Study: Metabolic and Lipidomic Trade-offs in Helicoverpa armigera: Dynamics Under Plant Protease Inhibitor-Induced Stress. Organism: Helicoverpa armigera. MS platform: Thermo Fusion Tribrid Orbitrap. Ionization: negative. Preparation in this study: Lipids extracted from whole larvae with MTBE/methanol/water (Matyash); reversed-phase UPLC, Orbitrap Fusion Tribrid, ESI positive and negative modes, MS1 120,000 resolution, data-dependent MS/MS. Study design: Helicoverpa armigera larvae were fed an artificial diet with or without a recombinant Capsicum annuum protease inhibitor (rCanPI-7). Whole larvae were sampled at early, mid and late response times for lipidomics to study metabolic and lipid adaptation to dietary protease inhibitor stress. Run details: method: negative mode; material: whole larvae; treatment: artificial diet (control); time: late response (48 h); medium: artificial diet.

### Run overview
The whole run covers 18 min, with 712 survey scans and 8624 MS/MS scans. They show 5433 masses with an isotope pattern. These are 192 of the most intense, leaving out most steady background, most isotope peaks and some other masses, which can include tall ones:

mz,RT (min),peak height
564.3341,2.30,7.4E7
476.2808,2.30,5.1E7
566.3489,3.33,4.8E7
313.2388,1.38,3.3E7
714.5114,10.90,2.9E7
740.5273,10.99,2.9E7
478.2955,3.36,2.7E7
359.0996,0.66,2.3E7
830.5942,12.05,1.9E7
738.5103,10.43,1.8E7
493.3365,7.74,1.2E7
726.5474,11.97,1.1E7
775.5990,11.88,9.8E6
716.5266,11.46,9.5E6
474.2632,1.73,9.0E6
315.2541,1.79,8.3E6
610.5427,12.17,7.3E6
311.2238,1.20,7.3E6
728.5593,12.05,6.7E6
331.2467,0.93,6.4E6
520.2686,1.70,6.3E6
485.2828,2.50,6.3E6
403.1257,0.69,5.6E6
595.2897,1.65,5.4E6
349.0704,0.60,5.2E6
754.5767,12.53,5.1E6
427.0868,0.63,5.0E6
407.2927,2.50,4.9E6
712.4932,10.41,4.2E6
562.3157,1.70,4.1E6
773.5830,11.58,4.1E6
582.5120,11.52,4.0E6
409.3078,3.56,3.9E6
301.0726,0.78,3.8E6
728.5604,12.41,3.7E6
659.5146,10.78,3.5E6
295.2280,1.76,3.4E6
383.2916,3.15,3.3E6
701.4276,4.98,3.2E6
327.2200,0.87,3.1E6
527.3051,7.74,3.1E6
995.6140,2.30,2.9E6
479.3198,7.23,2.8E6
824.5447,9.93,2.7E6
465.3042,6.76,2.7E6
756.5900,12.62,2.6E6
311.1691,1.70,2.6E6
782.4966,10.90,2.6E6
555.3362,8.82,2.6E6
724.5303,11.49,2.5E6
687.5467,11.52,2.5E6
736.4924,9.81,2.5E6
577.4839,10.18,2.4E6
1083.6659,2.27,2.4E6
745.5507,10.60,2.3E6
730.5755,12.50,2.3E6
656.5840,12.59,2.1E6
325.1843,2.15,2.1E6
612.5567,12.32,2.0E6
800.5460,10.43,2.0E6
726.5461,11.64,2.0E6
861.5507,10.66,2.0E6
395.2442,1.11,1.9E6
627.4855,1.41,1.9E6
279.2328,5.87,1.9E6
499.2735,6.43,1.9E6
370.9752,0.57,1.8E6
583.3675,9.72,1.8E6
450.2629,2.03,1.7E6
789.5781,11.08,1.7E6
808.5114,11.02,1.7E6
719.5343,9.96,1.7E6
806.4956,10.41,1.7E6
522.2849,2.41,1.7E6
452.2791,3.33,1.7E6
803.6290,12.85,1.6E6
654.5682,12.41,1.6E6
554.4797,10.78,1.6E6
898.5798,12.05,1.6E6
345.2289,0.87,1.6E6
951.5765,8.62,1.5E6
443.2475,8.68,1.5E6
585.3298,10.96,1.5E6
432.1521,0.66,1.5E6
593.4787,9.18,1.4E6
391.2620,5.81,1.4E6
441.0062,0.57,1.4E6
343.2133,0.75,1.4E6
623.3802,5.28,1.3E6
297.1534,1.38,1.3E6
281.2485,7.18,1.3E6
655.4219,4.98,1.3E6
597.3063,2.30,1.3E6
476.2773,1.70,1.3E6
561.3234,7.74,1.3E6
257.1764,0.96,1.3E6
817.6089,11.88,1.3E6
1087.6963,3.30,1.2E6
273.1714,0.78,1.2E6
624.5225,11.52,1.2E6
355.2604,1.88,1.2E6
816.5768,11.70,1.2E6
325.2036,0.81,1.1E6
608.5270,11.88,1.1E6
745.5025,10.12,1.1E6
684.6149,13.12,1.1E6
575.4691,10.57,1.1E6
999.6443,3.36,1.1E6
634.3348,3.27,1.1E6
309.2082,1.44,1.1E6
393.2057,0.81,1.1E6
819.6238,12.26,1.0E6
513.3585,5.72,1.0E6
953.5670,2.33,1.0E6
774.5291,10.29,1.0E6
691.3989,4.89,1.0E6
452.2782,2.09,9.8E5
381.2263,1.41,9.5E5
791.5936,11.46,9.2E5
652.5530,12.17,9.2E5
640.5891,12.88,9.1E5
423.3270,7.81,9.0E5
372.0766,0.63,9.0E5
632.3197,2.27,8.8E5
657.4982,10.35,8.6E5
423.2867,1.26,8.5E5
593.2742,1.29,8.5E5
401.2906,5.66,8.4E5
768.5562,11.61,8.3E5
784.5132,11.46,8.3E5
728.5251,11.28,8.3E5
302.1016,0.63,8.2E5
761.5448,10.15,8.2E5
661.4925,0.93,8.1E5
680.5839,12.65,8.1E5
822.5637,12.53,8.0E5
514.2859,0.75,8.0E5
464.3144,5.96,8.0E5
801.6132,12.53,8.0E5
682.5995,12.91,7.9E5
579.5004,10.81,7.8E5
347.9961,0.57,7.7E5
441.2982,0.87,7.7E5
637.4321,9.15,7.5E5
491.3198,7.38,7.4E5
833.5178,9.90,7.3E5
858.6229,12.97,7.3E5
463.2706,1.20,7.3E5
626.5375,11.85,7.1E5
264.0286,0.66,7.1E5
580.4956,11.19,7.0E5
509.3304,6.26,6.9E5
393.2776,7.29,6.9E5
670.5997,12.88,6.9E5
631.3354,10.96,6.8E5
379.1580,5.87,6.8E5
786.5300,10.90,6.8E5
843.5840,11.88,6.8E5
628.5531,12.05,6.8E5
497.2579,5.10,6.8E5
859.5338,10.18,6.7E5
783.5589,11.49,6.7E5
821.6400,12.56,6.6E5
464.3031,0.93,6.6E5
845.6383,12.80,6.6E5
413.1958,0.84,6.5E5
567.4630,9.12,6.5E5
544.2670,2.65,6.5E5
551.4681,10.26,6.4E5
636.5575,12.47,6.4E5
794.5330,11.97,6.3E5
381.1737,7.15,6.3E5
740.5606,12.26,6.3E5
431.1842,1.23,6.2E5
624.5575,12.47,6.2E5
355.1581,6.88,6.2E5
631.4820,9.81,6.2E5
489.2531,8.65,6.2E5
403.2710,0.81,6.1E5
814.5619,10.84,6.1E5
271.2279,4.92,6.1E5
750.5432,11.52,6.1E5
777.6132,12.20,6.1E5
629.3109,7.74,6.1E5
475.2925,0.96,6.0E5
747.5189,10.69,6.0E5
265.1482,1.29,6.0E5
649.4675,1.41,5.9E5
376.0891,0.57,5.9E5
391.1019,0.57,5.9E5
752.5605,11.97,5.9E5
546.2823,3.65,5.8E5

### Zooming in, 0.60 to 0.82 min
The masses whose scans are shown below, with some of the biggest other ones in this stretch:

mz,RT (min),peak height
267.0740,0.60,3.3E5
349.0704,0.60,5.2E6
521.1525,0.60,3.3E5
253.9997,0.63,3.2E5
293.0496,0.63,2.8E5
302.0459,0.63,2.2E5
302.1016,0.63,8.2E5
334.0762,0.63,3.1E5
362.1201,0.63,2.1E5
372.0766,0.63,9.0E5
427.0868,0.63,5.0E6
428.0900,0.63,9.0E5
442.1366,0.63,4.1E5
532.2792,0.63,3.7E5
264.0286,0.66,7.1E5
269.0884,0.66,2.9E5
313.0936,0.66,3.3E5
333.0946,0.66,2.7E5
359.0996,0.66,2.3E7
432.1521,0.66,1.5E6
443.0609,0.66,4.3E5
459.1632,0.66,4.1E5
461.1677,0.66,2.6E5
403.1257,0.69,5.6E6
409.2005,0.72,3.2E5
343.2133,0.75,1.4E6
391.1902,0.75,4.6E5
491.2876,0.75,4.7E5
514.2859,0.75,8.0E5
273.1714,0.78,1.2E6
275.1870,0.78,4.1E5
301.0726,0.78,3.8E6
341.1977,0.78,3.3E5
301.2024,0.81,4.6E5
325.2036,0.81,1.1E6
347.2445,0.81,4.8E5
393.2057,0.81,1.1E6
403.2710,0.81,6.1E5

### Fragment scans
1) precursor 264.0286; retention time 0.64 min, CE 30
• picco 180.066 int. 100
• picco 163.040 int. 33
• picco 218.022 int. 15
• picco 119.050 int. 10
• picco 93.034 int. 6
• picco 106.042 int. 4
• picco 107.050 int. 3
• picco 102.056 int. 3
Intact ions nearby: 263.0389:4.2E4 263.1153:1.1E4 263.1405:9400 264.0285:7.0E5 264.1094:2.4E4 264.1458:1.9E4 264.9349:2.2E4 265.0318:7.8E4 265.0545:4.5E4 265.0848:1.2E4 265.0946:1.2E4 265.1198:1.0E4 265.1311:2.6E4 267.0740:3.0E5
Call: Losses from the precursor: CH2O2 to 218.022. Ranked ion formulas (unconfirmed): C9H11ClNO6-, score 0.47. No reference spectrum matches.

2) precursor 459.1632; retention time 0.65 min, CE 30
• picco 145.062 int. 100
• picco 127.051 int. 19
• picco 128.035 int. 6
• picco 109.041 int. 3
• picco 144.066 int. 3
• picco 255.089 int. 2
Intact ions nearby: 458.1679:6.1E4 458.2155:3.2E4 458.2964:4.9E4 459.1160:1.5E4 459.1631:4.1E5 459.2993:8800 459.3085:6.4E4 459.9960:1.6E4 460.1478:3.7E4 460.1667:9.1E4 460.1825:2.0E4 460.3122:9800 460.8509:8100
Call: Ranked ion formulas (unconfirmed): C19H27N2O11-, score 0.56. The first would be C19H28N2O11 as [M-H]-. If C19H27N2O11-: assigned product ions: 145.062 C5H9N2O3-, 128.035 C5H6NO3-, 127.051 C5H7N2O2-. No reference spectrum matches.

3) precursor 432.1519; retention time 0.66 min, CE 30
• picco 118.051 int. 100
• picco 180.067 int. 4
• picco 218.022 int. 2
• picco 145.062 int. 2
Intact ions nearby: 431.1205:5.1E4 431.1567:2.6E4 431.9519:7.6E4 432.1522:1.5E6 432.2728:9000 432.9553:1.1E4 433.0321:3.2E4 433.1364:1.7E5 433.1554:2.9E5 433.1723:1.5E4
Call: Best ion formula, uncertain: C18H26NO11-. Estimated probability 0.67.
Peak assignments: 180.067 C9H10NO3-; 118.051 C4H8NO3-

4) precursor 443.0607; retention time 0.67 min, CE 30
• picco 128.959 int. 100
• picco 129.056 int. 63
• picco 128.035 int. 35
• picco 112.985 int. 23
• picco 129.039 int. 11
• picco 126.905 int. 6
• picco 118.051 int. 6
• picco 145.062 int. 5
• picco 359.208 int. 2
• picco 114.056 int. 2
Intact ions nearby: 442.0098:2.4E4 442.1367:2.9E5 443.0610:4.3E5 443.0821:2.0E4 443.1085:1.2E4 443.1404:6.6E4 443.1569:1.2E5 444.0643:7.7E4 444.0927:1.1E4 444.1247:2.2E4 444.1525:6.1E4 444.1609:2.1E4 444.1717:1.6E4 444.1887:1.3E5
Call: No formula scored well. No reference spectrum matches.

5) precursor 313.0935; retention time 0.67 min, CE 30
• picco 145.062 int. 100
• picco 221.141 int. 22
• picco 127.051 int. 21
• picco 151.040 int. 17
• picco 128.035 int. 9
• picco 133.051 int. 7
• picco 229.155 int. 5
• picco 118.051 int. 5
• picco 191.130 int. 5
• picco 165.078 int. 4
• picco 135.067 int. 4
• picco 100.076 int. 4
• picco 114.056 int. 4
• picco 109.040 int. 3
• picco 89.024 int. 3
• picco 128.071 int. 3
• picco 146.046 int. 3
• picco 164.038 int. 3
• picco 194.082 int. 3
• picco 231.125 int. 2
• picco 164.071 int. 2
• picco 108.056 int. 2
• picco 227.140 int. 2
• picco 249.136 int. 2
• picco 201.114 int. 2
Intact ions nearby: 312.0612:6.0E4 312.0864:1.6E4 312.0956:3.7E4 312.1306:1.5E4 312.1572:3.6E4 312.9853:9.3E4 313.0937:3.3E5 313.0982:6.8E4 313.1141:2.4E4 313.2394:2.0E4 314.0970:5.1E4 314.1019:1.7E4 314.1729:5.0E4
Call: The ion is C14H17O8-. This ion alone may not settle the call. Much of the strong signal is not assigned to this ion.

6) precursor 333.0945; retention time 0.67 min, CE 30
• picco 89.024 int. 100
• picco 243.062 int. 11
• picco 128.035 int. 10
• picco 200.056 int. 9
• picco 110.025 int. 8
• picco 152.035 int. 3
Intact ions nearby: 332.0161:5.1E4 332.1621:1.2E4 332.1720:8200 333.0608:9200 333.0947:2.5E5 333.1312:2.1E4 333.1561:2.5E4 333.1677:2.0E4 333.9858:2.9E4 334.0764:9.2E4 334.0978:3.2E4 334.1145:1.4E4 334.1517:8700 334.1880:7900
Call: Best ion formula, uncertain: C12H17N2O9-. Estimated probability 0.60.
Peak assignments: 243.062 C9H11N2O6-; 200.056 C8H10NO5-; 128.035 C5H6NO3-; 110.025 C5H4NO2-; 89.024 C3H5O3-

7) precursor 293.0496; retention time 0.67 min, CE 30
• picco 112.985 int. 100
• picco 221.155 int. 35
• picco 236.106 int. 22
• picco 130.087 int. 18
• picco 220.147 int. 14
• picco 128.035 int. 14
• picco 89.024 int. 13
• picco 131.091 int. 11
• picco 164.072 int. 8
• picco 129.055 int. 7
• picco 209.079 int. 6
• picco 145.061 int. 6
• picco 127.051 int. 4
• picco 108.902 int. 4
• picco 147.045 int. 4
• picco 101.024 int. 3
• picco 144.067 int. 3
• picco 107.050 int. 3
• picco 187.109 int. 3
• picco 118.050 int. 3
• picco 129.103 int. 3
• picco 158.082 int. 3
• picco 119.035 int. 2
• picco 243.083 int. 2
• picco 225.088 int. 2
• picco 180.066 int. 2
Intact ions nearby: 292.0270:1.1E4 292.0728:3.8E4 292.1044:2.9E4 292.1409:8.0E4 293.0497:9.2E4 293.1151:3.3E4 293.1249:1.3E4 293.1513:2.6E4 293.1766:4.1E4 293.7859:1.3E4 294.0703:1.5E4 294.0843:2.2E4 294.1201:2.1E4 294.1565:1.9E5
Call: Losses from the precursor: C6H12O6 to 112.985. No formula scored well. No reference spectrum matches. The spectrum may be mixed.

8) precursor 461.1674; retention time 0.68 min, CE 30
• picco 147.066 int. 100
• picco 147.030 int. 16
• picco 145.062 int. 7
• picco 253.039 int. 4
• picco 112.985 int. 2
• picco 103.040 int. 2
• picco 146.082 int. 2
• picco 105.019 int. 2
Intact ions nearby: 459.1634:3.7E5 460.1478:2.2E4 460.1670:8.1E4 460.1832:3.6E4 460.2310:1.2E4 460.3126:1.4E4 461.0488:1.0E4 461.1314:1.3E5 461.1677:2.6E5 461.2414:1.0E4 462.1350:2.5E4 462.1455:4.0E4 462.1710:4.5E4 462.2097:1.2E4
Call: Tentatively CCC(C)(O)C(O)C(=O)OCc1ccc(OC2OC(CO)C(O)C(O)C2O)cc1 or a related isomer (C19H28O10, [M+HCOO]-). Estimated probability 0.52.
Chance of each structure for C19H28O10 [M+HCOO]-: 19% CCC(C)(O)C(O)C(=O)OCc1ccc(OC2OC(CO)C(O)C(O)C2O)cc1; 81% something else
Peak assignments: 147.066 C6H11O4-; 147.030 C5H7O5-

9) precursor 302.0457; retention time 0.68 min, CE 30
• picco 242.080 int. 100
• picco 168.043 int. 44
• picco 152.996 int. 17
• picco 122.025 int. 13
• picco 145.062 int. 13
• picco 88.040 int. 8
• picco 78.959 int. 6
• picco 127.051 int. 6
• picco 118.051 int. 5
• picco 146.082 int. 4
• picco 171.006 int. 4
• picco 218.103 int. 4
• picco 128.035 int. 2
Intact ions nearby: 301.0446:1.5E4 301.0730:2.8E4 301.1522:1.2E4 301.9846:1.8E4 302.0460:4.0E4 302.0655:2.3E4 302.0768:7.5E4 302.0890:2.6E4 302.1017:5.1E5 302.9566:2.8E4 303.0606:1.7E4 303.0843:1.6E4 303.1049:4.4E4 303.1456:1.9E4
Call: No formula scored well. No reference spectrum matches. The spectrum may be mixed.

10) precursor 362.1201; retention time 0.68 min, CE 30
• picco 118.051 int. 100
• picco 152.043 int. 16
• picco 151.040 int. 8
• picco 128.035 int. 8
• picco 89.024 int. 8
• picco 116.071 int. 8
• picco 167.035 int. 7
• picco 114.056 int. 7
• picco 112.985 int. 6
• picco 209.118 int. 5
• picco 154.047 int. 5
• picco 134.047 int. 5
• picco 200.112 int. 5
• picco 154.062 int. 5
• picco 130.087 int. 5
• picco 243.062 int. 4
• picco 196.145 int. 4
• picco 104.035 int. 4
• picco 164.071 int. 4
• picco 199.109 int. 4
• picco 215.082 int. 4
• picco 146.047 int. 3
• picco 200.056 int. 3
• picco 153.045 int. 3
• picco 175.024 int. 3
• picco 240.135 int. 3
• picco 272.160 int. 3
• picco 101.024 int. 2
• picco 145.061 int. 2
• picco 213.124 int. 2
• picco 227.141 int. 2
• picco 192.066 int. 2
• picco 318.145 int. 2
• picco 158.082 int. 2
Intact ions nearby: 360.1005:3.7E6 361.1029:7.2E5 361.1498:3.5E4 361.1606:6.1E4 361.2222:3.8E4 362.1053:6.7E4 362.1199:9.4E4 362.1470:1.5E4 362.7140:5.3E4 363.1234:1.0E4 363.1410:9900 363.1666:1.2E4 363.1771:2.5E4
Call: Best ion formula, uncertain: C11H25NO10P-. This ion alone may not settle the call. Estimated probability 0.77. The spectrum may be mixed.
Peak assignments: 167.035 C8H7O4-; 151.040 C8H7O3-; 130.087 C6H12NO2-; 128.035 C5H6NO3-; 118.051 C4H8NO3-; 116.071 C5H10NO2-; 114.056 C5H8NO2-; 89.024 C3H5O3-

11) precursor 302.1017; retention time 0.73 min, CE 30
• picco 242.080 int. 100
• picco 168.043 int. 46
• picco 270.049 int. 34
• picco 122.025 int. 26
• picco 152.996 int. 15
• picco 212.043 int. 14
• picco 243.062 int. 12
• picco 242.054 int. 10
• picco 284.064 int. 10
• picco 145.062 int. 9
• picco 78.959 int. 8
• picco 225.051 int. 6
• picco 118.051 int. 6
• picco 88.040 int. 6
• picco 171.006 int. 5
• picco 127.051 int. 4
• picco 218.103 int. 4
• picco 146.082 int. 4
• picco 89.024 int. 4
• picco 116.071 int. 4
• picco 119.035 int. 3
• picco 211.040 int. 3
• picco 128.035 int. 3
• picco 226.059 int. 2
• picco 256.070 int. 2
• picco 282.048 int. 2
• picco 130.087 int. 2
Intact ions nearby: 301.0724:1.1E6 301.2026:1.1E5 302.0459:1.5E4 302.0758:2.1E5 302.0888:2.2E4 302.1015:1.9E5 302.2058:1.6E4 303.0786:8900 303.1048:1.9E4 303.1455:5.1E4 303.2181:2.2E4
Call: Tentatively Glycero-3-phosphocholine, C[N+](C)(C)CCOP(=O)([O-])OCC(O)CO or a related isomer (C8H20NO6P, [M+HCOO]-). Estimated probability 0.63. The spectrum may be mixed.
Chance of each structure for C8H20NO6P [M+HCOO]-: 32% Glycero-3-phosphocholine, C[N+](C)(C)CCOP(=O)([O-])OCC(O)CO; 5% beta-glycerylphosphocholine, C[N+](C)(C)CCOP(=O)([O-])OC(CO)CO; 63% something else
Peak assignments: 242.080 C7H17NO6P-; 171.006 C3H8O6P-; 168.043 C4H11NO4P-; 152.996 C3H6O5P-; 122.025 C6H4NO2-; 118.051 C4H8NO3-; 88.040 C3H6NO2-; 78.959 O3P-

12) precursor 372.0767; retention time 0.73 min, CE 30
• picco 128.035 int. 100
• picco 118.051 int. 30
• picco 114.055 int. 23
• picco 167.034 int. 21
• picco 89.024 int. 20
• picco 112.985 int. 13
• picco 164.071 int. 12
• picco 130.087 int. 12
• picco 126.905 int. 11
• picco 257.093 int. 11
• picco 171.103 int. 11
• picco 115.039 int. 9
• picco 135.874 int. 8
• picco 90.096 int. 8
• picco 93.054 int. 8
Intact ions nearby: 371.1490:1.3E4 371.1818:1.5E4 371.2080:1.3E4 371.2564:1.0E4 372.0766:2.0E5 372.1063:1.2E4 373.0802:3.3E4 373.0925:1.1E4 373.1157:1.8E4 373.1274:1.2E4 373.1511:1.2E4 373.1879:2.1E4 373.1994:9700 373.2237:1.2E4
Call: Best ion formula, uncertain: C15H18NO8S-. Estimated probability 0.51.
Peak assignments: 171.103 C9H15O3-; 167.034 C8H7O4-; 164.071 C9H10NO2-; 130.087 C6H12NO2-; 128.035 C5H6NO3-; 118.051 C4H8NO3-; 115.039 C5H7O3-; 114.055 C5H8NO2-; 89.024 C3H5O3-

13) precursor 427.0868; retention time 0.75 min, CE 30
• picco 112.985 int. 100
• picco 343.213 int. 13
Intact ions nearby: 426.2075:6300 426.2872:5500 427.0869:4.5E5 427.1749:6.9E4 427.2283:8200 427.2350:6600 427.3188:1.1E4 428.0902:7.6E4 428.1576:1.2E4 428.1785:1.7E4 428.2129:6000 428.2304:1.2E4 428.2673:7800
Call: Elutes with scan 5, and together they fit one molecule, C14H18O8, as [M-H]- there and [M+CF3COO]- here. Without that clue: Best ion formula, uncertain: C16H20NaO12-. This ion alone may not settle the call. Estimated probability 0.83.
Peak assignments: 112.985 C2H2NaO4-

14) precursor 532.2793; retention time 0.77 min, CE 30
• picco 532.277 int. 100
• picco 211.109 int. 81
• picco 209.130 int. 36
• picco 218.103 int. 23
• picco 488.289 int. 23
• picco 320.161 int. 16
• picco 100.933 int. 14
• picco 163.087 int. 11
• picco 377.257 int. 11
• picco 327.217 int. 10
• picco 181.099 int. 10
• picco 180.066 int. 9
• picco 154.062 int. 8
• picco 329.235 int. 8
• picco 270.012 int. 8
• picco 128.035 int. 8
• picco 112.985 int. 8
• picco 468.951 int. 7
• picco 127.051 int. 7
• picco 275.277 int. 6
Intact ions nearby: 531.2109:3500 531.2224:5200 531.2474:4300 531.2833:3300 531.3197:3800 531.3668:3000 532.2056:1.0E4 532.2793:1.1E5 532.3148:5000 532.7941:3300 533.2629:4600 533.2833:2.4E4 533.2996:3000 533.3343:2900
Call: The ion is C26H38N5O7-. Estimated probability 0.97. Class: Polypeptides. A better scan would help confirm this.
Peak assignments: 532.277 C26H38N5O7- (precursor); 488.289 C25H38N5O5-; 320.161 C16H22N3O4-; 270.012 C7H4N5O7-; 211.109 C10H15N2O3-; 209.130 C11H17N2O2-; 181.099 C9H13N2O2-; 180.066 C9H10NO3-; 163.087 C9H11N2O-; 154.062 C6H8N3O2-; 128.035 C5H6NO3-; 127.051 C5H7N2O2-

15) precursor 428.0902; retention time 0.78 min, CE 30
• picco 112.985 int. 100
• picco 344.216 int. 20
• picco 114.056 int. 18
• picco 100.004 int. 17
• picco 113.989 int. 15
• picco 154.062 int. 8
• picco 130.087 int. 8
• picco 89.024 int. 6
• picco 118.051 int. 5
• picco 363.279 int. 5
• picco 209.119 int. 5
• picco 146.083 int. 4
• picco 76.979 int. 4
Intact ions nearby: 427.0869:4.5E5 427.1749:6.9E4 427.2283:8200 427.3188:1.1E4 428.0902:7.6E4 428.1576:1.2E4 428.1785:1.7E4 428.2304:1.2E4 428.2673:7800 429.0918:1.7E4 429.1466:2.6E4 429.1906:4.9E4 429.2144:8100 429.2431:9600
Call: No formula scored well. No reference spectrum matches. The spectrum may be mixed.

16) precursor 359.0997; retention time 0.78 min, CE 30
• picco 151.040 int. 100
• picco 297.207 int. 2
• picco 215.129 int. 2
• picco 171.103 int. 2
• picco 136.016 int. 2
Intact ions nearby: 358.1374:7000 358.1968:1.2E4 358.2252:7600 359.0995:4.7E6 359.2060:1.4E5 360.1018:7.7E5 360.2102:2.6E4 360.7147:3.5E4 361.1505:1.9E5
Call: Appears at about the same time as scan 5, and the two masses fit one molecule, C14H18O8, as [M-H]- there and [M+HCOO]- here. Tentatively COC(=O)c1ccc(OC2OC(CO)C(O)C(O)C2O)cc1 or a related isomer (C14H18O8, [M+HCOO]-). Estimated probability 0.66. Class: Organooxygen compounds.
Peak assignments: 151.040 C8H7O3-

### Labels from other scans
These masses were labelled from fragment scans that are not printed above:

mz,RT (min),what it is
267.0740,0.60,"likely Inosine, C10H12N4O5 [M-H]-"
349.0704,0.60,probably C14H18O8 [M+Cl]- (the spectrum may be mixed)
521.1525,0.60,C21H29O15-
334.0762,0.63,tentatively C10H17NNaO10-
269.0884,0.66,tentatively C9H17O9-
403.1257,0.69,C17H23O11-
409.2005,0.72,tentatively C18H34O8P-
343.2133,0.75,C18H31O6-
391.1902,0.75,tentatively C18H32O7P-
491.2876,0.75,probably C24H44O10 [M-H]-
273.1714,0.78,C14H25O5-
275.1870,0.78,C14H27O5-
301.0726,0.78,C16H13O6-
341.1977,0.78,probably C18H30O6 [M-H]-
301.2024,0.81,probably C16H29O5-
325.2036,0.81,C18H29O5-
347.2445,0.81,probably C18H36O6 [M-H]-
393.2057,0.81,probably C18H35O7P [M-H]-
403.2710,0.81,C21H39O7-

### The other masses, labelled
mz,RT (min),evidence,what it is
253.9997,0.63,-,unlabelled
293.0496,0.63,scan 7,unlabelled
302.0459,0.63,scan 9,unlabelled
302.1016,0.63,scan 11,"tentatively Glycero-3-phosphocholine or an isomer, C8H20NO6P [M+HCOO]- (the spectrum may be mixed)"
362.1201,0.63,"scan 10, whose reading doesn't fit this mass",unlabelled
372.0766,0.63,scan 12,tentatively C15H18NO8S-
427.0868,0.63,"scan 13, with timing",probably [M+HCOO+HCOONa]- of the molecule that gives 359.0996 (tentatively COC(=O)c1ccc(OC2OC(CO)C(O)C(O)C2O)cc1 or an isomer)
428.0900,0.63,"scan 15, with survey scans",probably an isotope peak of 427.0868
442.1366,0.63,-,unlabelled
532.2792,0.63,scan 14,probably C26H38N5O7-
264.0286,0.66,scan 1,unlabelled
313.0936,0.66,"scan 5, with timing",probably [M-H]- of the molecule that gives 359.0996 (tentatively COC(=O)c1ccc(OC2OC(CO)C(O)C(O)C2O)cc1 or an isomer)
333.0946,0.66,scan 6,tentatively C12H17N2O9-
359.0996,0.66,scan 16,"tentatively COC(=O)c1ccc(OC2OC(CO)C(O)C(O)C2O)cc1 or an isomer, C14H18O8 [M+HCOO]-"
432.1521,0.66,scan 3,tentatively C18H26NO11-
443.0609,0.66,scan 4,unlabelled
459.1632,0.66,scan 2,unlabelled
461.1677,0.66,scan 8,"tentatively CCC(C)(O)C(O)C(=O)OCc1ccc(OC2OC(CO)C(O)C(O)C2O)cc1 or an isomer, C19H28O10 [M+HCOO]-"
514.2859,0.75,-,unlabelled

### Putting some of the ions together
- At 0.66 min, 3 masses probably come from one molecule, tentatively COC(=O)c1ccc(OC2OC(CO)C(O)C(O)C2O)cc1 or an isomer (C14H18O8): 359.0996 [M+HCOO]-, 313.0936 [M-H]- and 427.0868 [M+HCOO+HCOONa]-.